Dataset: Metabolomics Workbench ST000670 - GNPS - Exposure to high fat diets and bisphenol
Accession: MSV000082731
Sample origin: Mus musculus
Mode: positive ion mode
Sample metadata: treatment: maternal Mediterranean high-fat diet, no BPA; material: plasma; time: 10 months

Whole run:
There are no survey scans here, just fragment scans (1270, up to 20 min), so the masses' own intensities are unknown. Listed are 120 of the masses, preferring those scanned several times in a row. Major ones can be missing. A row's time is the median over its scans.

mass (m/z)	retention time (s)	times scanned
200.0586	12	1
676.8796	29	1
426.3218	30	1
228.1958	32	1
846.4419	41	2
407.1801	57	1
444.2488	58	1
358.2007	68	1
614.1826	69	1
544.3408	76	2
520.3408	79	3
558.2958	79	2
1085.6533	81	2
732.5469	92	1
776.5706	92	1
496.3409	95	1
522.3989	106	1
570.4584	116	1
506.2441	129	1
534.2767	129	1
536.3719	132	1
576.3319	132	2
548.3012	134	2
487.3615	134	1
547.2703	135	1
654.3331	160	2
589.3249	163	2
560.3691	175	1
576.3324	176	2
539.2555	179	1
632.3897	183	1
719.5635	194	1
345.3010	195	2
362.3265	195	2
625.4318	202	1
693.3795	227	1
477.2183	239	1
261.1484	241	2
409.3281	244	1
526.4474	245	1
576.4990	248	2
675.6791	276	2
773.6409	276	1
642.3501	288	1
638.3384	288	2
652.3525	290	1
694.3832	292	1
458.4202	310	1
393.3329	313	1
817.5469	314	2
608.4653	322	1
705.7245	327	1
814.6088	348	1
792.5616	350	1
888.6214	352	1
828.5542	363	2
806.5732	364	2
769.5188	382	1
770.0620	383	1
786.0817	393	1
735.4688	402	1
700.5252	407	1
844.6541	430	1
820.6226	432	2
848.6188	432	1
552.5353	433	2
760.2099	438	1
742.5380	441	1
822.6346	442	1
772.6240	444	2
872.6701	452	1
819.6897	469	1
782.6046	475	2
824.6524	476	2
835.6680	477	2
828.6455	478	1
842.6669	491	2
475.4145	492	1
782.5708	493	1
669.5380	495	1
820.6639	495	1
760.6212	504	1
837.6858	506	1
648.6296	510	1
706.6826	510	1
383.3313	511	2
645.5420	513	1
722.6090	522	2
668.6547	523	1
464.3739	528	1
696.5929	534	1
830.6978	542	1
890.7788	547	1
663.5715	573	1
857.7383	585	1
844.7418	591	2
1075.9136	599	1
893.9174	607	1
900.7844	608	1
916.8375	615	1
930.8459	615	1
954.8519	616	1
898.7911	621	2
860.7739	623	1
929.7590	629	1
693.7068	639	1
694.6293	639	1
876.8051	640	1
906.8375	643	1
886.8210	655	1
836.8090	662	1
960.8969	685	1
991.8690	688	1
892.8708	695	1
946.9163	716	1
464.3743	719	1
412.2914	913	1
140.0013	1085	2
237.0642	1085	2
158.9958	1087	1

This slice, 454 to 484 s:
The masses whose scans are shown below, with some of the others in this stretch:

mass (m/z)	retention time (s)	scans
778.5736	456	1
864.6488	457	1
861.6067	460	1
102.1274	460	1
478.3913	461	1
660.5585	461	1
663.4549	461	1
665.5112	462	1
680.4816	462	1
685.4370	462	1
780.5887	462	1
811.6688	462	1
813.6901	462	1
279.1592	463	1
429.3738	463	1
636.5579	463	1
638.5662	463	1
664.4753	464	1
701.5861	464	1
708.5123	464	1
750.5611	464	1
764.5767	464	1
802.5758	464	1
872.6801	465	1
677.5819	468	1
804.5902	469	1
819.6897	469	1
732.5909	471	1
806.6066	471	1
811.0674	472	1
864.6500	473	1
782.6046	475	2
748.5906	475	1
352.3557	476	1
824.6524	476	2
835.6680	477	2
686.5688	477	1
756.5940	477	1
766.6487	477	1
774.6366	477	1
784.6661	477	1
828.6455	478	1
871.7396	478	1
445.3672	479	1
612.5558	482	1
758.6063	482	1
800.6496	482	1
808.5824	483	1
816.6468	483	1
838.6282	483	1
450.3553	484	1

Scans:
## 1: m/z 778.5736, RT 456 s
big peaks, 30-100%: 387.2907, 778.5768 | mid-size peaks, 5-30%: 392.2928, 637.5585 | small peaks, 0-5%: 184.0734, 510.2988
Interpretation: Tentatively the lipid PE O-40:6 (C45H80NO7P, [M+H]+).
Peaks:
184.0734 C5H15NO4P+
387.2907 C25H39O3+
510.2988 C27H45NO6P+
637.5585 C43H73O3+
778.5768 C45H81NO7P+ precursor

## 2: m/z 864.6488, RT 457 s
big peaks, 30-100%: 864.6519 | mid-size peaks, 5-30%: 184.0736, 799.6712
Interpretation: C50H91NO8P+; most likely C50H90NO8P as [M+H]+. No structure assigned. Likely class: Glycerophospholipids.
Peaks:
184.0736 C5H15NO4P+
864.6519 C50H91NO8P+ precursor

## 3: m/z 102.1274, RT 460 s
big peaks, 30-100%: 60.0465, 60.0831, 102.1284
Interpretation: Ion formula probably C6H16N+.

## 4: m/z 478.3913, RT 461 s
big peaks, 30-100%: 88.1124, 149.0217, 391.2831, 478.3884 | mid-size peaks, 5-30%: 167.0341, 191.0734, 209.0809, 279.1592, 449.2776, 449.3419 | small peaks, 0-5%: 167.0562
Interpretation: Ion formula probably C29H52NO4+.
Peaks:
88.1124 C5H14N+
167.0341 C8H7O4+
209.0809 C11H13O4+
279.1592 C16H23O4+
391.2831 C24H39O4+ (C5H13N lost)
478.3884 C29H52NO4+ precursor

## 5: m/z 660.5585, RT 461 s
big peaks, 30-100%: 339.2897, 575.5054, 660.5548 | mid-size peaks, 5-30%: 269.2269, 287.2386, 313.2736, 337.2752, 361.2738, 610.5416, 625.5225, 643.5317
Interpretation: diacylglycerol; DG 18:1_20:4; C41H70O5; [M+NH4]+.
Peaks:
269.2269 C20H29+
287.2386 C20H31O+
313.2736 C19H37O3+
337.2752 C21H37O3+
339.2897 C21H39O3+
361.2738 C23H37O3+
575.5054 C37H67O4+ (C4H7NO lost)
610.5416 C37H72NO5+ (C4H2 lost)
625.5225 C41H69O4+ (H2O + NH3 lost)
643.5317 C41H71O5+ (NH3 lost)
660.5548 C41H74NO5+ precursor

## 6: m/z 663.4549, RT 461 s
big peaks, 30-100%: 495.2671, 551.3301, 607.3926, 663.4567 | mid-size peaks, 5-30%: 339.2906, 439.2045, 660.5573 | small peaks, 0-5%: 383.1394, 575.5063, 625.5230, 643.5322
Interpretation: Level 3: C42H63O4P | [M+H]+ | Tris(2,4-di-tert-butylphenyl)phosphate or isomer | CC(C)(C)c1ccc(OP(=O)(Oc2ccc(C(C)(C)C)cc2C(C)(C)C)Oc2ccc(C(C)(C)C)cc2C(C)(C)C)c(C(C)(C)C)c1. Class: Organic phosphoric acids and derivatives.
Peaks:
383.1394 C22H24O4P+
439.2045 C26H32O4P+
495.2671 C30H40O4P+
551.3301 C34H48O4P+
607.3926 C38H56O4P+ (C4H8 lost)
663.4567 C42H64O4P+ precursor

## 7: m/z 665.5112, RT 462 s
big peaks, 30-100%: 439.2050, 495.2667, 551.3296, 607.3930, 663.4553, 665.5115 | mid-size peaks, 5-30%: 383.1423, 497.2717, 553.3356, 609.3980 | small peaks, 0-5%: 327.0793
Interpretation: Elutes with scan 5, and together they fit one molecule, C41H70O5, as [M+NH4]+ there and [M+Na]+ here. The ion is then C41H70NaO5+.

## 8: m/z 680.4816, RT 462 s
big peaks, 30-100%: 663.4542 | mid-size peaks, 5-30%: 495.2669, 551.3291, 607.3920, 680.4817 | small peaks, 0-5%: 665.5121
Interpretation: Elutes with scan 6, and the two masses fit one molecule, C42H63O4P, as [M+H]+ there and [M+NH4]+ here. Likely Tris(2,4-di-tert-butylphenyl)phosphate, CC(C)(C)c1ccc(OP(=O)(Oc2ccc(C(C)(C)C)cc2C(C)(C)C)Oc2ccc(C(C)(C)C)cc2C(C)(C)C)c(C(C)(C)C)c1 (C42H63O4P, [M+NH4]+).
Peaks:
495.2669 C30H40O4P+
551.3291 C34H48O4P+
607.3920 C38H56O4P+ (C4H11N lost)
663.4542 C42H64O4P+ (NH3 lost)
680.4817 C42H67NO4P+ precursor
Possible structures for C42H63O4P [M+NH4]+ (probability):
Tris(2,4-di-tert-butylphenyl)phosphate, CC(C)(C)c1ccc(OP(=O)(Oc2ccc(C(C)(C)C)cc2C(C)(C)C)Oc2ccc(C(C)(C)C)cc2C(C)(C)C)c(C(C)(C)C)c1: 73%
tris(3,5-ditert-butylphenyl) phosphate, CC(C)(C)c1cc(OP(=O)(Oc2cc(C(C)(C)C)cc(C(C)(C)C)c2)Oc2cc(C(C)(C)C)cc(C(C)(C)C)c2)cc(C(C)(C)C)c1: 4%
none of these: 23%

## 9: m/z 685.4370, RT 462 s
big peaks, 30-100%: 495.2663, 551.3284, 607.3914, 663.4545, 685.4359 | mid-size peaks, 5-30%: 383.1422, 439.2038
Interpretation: Appears at about the same time as scan 8, and the two masses fit one molecule, C42H63O4P, as [M+NH4]+ there and [M+Na]+ here. Tentatively Tris(2,4-di-tert-butylphenyl)phosphate, CC(C)(C)c1ccc(OP(=O)(Oc2ccc(C(C)(C)C)cc2C(C)(C)C)Oc2ccc(C(C)(C)C)cc2C(C)(C)C)c(C(C)(C)C)c1 (C42H63O4P, [M+Na]+).
Peaks:
383.1422 C22H24O4P+
685.4359 C42H63NaO4P+ precursor
Possible structures for C42H63O4P [M+Na]+ (probability):
Tris(2,4-di-tert-butylphenyl)phosphate, CC(C)(C)c1ccc(OP(=O)(Oc2ccc(C(C)(C)C)cc2C(C)(C)C)Oc2ccc(C(C)(C)C)cc2C(C)(C)C)c(C(C)(C)C)c1: 63%
tris(3,5-ditert-butylphenyl) phosphate, CC(C)(C)c1cc(OP(=O)(Oc2cc(C(C)(C)C)cc(C(C)(C)C)c2)Oc2cc(C(C)(C)C)cc(C(C)(C)C)c2)cc(C(C)(C)C)c1: 5%
none of these: 32%

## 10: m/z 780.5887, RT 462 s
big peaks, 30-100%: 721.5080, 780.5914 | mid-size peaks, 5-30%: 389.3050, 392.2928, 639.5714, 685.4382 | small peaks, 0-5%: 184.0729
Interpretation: Ion formula probably C45H83NO7P+.

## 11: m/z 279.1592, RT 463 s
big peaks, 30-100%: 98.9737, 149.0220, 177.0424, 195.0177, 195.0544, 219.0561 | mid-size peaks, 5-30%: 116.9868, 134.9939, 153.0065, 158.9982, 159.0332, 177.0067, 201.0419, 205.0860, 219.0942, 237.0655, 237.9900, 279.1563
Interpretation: Ion formula C16H23O4+; adduct and structure open. Some main peaks are unassigned, so the spectrum may be mixed.

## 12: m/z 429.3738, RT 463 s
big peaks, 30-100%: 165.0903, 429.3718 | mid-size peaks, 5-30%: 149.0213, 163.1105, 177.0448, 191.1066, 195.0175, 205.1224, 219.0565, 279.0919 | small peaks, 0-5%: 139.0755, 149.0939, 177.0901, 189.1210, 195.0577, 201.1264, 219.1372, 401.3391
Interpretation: Ion formula C29H49O2+; adduct and structure open. This scan alone may not settle the call.

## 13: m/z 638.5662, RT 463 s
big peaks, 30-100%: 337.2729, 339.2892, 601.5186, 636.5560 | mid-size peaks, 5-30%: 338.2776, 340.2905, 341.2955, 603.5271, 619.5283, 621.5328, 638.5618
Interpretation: Ion formula probably C39H74NO5+.

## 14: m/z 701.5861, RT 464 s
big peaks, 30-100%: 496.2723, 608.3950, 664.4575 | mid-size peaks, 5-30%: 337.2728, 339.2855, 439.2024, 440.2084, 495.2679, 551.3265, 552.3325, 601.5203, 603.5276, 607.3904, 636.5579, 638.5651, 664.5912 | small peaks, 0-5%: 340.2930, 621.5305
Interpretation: Ion formula C43H77N2O5+; adduct and structure open. This ion alone may not settle the call. Some main peaks are unassigned, so the spectrum may be mixed.

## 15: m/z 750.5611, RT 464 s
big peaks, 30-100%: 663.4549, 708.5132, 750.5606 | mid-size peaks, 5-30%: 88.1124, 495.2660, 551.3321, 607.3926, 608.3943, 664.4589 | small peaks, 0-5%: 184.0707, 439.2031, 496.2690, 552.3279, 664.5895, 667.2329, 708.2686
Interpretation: Losses from the precursor: C3H6 to 708.5132. Low-mass fragments fit 88.1124 C5H14N+.

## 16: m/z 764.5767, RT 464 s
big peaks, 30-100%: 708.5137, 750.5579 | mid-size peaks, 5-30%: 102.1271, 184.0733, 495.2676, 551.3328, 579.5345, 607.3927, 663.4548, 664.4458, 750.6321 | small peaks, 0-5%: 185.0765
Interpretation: Losses from the precursor: C4H8 to 708.5137. Low-mass fragments fit 102.1271 C6H16N+.

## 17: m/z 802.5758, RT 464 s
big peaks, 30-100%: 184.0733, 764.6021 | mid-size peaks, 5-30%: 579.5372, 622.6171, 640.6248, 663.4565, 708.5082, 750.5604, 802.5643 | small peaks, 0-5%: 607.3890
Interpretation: Ion formula C45H82NNaO7P+; adduct and structure open. Likely class: Glycerophospholipids. This ion alone may not settle the call.
Peaks:
622.6171 C40H80NO3+
802.5643 C45H82NNaO7P+ precursor

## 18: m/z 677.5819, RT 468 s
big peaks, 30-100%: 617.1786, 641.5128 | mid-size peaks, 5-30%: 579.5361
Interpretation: Ion formula probably C41H77N2O5+. This ion alone may not settle the call. Some main peaks are unassigned, so the spectrum may be mixed.

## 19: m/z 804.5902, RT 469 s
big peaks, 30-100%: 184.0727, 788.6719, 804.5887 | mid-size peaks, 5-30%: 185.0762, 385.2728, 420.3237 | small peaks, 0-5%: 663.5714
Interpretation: Ion formula C47H83NO7P+; adduct and structure open.

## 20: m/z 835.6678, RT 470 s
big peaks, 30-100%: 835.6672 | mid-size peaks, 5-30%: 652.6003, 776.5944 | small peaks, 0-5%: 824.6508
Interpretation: [M+Na]+ of SM 42:2;O2, C47H93N2O6P.
Peaks:
776.5944 C44H84NNaO6P+ (C3H9N lost)
835.6672 C47H93N2NaO6P+ precursor

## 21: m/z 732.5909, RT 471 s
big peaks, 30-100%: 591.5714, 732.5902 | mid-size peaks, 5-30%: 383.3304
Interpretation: Ion formula probably C41H83NO7P+. Likely class: Glycerophospholipids.
Peaks:
383.3304 C27H43O+
591.5714 C39H75O3+
732.5902 C41H83NO7P+ precursor

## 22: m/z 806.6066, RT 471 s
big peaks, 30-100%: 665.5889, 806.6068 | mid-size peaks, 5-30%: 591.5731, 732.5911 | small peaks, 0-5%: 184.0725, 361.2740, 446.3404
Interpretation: Ion formula probably C47H85NO7P+.
Peaks:
184.0725 C5H15NO4P+
361.2740 C23H37O3+
446.3404 C24H49NO4P+
591.5731 C39H75O3+
665.5889 C45H77O3+
806.6068 C47H85NO7P+ precursor

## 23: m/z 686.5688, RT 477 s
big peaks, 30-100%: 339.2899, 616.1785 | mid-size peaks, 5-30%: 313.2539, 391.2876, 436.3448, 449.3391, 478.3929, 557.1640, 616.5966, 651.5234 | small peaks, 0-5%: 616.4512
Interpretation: Ion formula probably C43H76NO5+. This scan alone may not settle the call. Some main peaks are unassigned, so the spectrum may be mixed.

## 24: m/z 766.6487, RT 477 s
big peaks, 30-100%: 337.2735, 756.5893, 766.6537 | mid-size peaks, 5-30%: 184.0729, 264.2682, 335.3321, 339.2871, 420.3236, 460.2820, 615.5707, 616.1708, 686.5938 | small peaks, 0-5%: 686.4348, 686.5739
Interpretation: Ion formula probably C46H88NO7+.

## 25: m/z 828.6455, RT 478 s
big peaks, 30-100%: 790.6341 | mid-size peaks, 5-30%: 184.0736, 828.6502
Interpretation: Ion formula probably C47H91NO8P+.
Peaks:
184.0736 C5H15NO4P+
790.6341 C44H89NO8P+ (C3H2 lost)
828.6502 C47H91NO8P+ precursor

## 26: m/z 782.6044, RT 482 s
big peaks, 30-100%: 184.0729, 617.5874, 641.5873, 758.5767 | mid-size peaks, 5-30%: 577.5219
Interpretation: Ion formula probably C45H85NO7P+.
Peaks:
184.0729 C5H15NO4P+
577.5219 C37H69O4+
617.5874 C41H77O3+
641.5873 C43H77O3+

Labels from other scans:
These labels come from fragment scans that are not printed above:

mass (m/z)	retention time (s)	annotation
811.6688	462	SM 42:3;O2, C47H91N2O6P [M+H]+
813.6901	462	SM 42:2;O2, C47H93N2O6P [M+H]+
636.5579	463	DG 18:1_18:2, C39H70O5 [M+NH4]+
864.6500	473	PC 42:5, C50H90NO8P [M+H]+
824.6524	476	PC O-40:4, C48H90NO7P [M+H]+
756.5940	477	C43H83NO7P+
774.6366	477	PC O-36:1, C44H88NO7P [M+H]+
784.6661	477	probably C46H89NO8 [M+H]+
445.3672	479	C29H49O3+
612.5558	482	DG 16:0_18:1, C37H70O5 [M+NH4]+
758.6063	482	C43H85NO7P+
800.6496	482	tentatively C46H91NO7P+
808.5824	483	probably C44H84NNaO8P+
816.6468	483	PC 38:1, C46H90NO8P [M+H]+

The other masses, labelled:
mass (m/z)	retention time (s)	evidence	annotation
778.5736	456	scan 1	tentatively PE O-40:6, C45H80NO7P [M+H]+
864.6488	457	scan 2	probably C50H90NO8P [M+H]+
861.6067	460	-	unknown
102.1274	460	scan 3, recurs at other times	tentatively C6H16N+ (perhaps background, or a peak's tail)
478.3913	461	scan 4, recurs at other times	tentatively C29H52NO4+ (perhaps background, or a peak's tail)
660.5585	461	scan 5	DG 18:1_20:4, C41H70O5 [M+NH4]+
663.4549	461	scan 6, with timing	probably [M+H]+ of the molecule that gives 680.4816 (likely Tris(2,4-di-tert-butylphenyl)phosphate), usually a lab contaminant
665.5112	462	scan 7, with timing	probably [M+Na]+ of the molecule that gives 660.5585 (DG 18:1_20:4)
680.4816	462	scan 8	likely Tris(2,4-di-tert-butylphenyl)phosphate, C42H63O4P [M+NH4]+, usually a lab contaminant
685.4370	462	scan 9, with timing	probably [M+Na]+ of the molecule that gives 680.4816 (likely Tris(2,4-di-tert-butylphenyl)phosphate), usually a lab contaminant
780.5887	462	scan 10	tentatively C45H83NO7P+
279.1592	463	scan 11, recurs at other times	probably C16H23O4+ (the spectrum may be mixed) (perhaps background, or a peak's tail)
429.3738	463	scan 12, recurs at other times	probably C29H49O2+ (perhaps background, or a peak's tail)
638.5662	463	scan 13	perhaps an isotope peak of C39H74NO5+
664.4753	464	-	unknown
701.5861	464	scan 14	probably C43H77N2O5+ (the spectrum may be mixed)
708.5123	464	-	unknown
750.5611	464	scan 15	unknown
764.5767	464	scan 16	unknown
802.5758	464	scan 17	probably C45H82NNaO7P+
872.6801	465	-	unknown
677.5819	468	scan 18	tentatively C41H77N2O5+ (the spectrum may be mixed)
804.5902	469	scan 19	probably C47H83NO7P+
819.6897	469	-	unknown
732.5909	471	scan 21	tentatively C41H83NO7P+
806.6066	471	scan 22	tentatively C47H85NO7P+
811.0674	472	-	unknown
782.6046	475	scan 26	tentatively C45H85NO7P+
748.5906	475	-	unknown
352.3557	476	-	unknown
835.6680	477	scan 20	SM 42:2;O2, C47H93N2O6P [M+Na]+
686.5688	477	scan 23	tentatively C43H76NO5+ (the spectrum may be mixed)
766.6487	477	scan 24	tentatively C46H88NO7+
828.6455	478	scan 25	tentatively C47H91NO8P+
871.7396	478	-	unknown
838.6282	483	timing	probably [M+Na]+ of the molecule that gives 816.6468 (PC 38:1)
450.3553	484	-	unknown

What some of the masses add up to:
- At 461 s, 2 masses probably come from one molecule, DG 18:1_20:4 (C41H70O5): 660.5585 [M+NH4]+ and 665.5112 [M+Na]+.
- At 462 s, 3 masses probably come from one molecule, likely Tris(2,4-di-tert-butylphenyl)phosphate (C42H63O4P), usually a lab contaminant: 680.4816 [M+NH4]+, 663.4549 [M+H]+ and 685.4370 [M+Na]+.
- At 483 s, 2 masses probably come from one molecule, PC 38:1 (C46H90NO8P): 816.6468 [M+H]+ and 838.6282 [M+Na]+.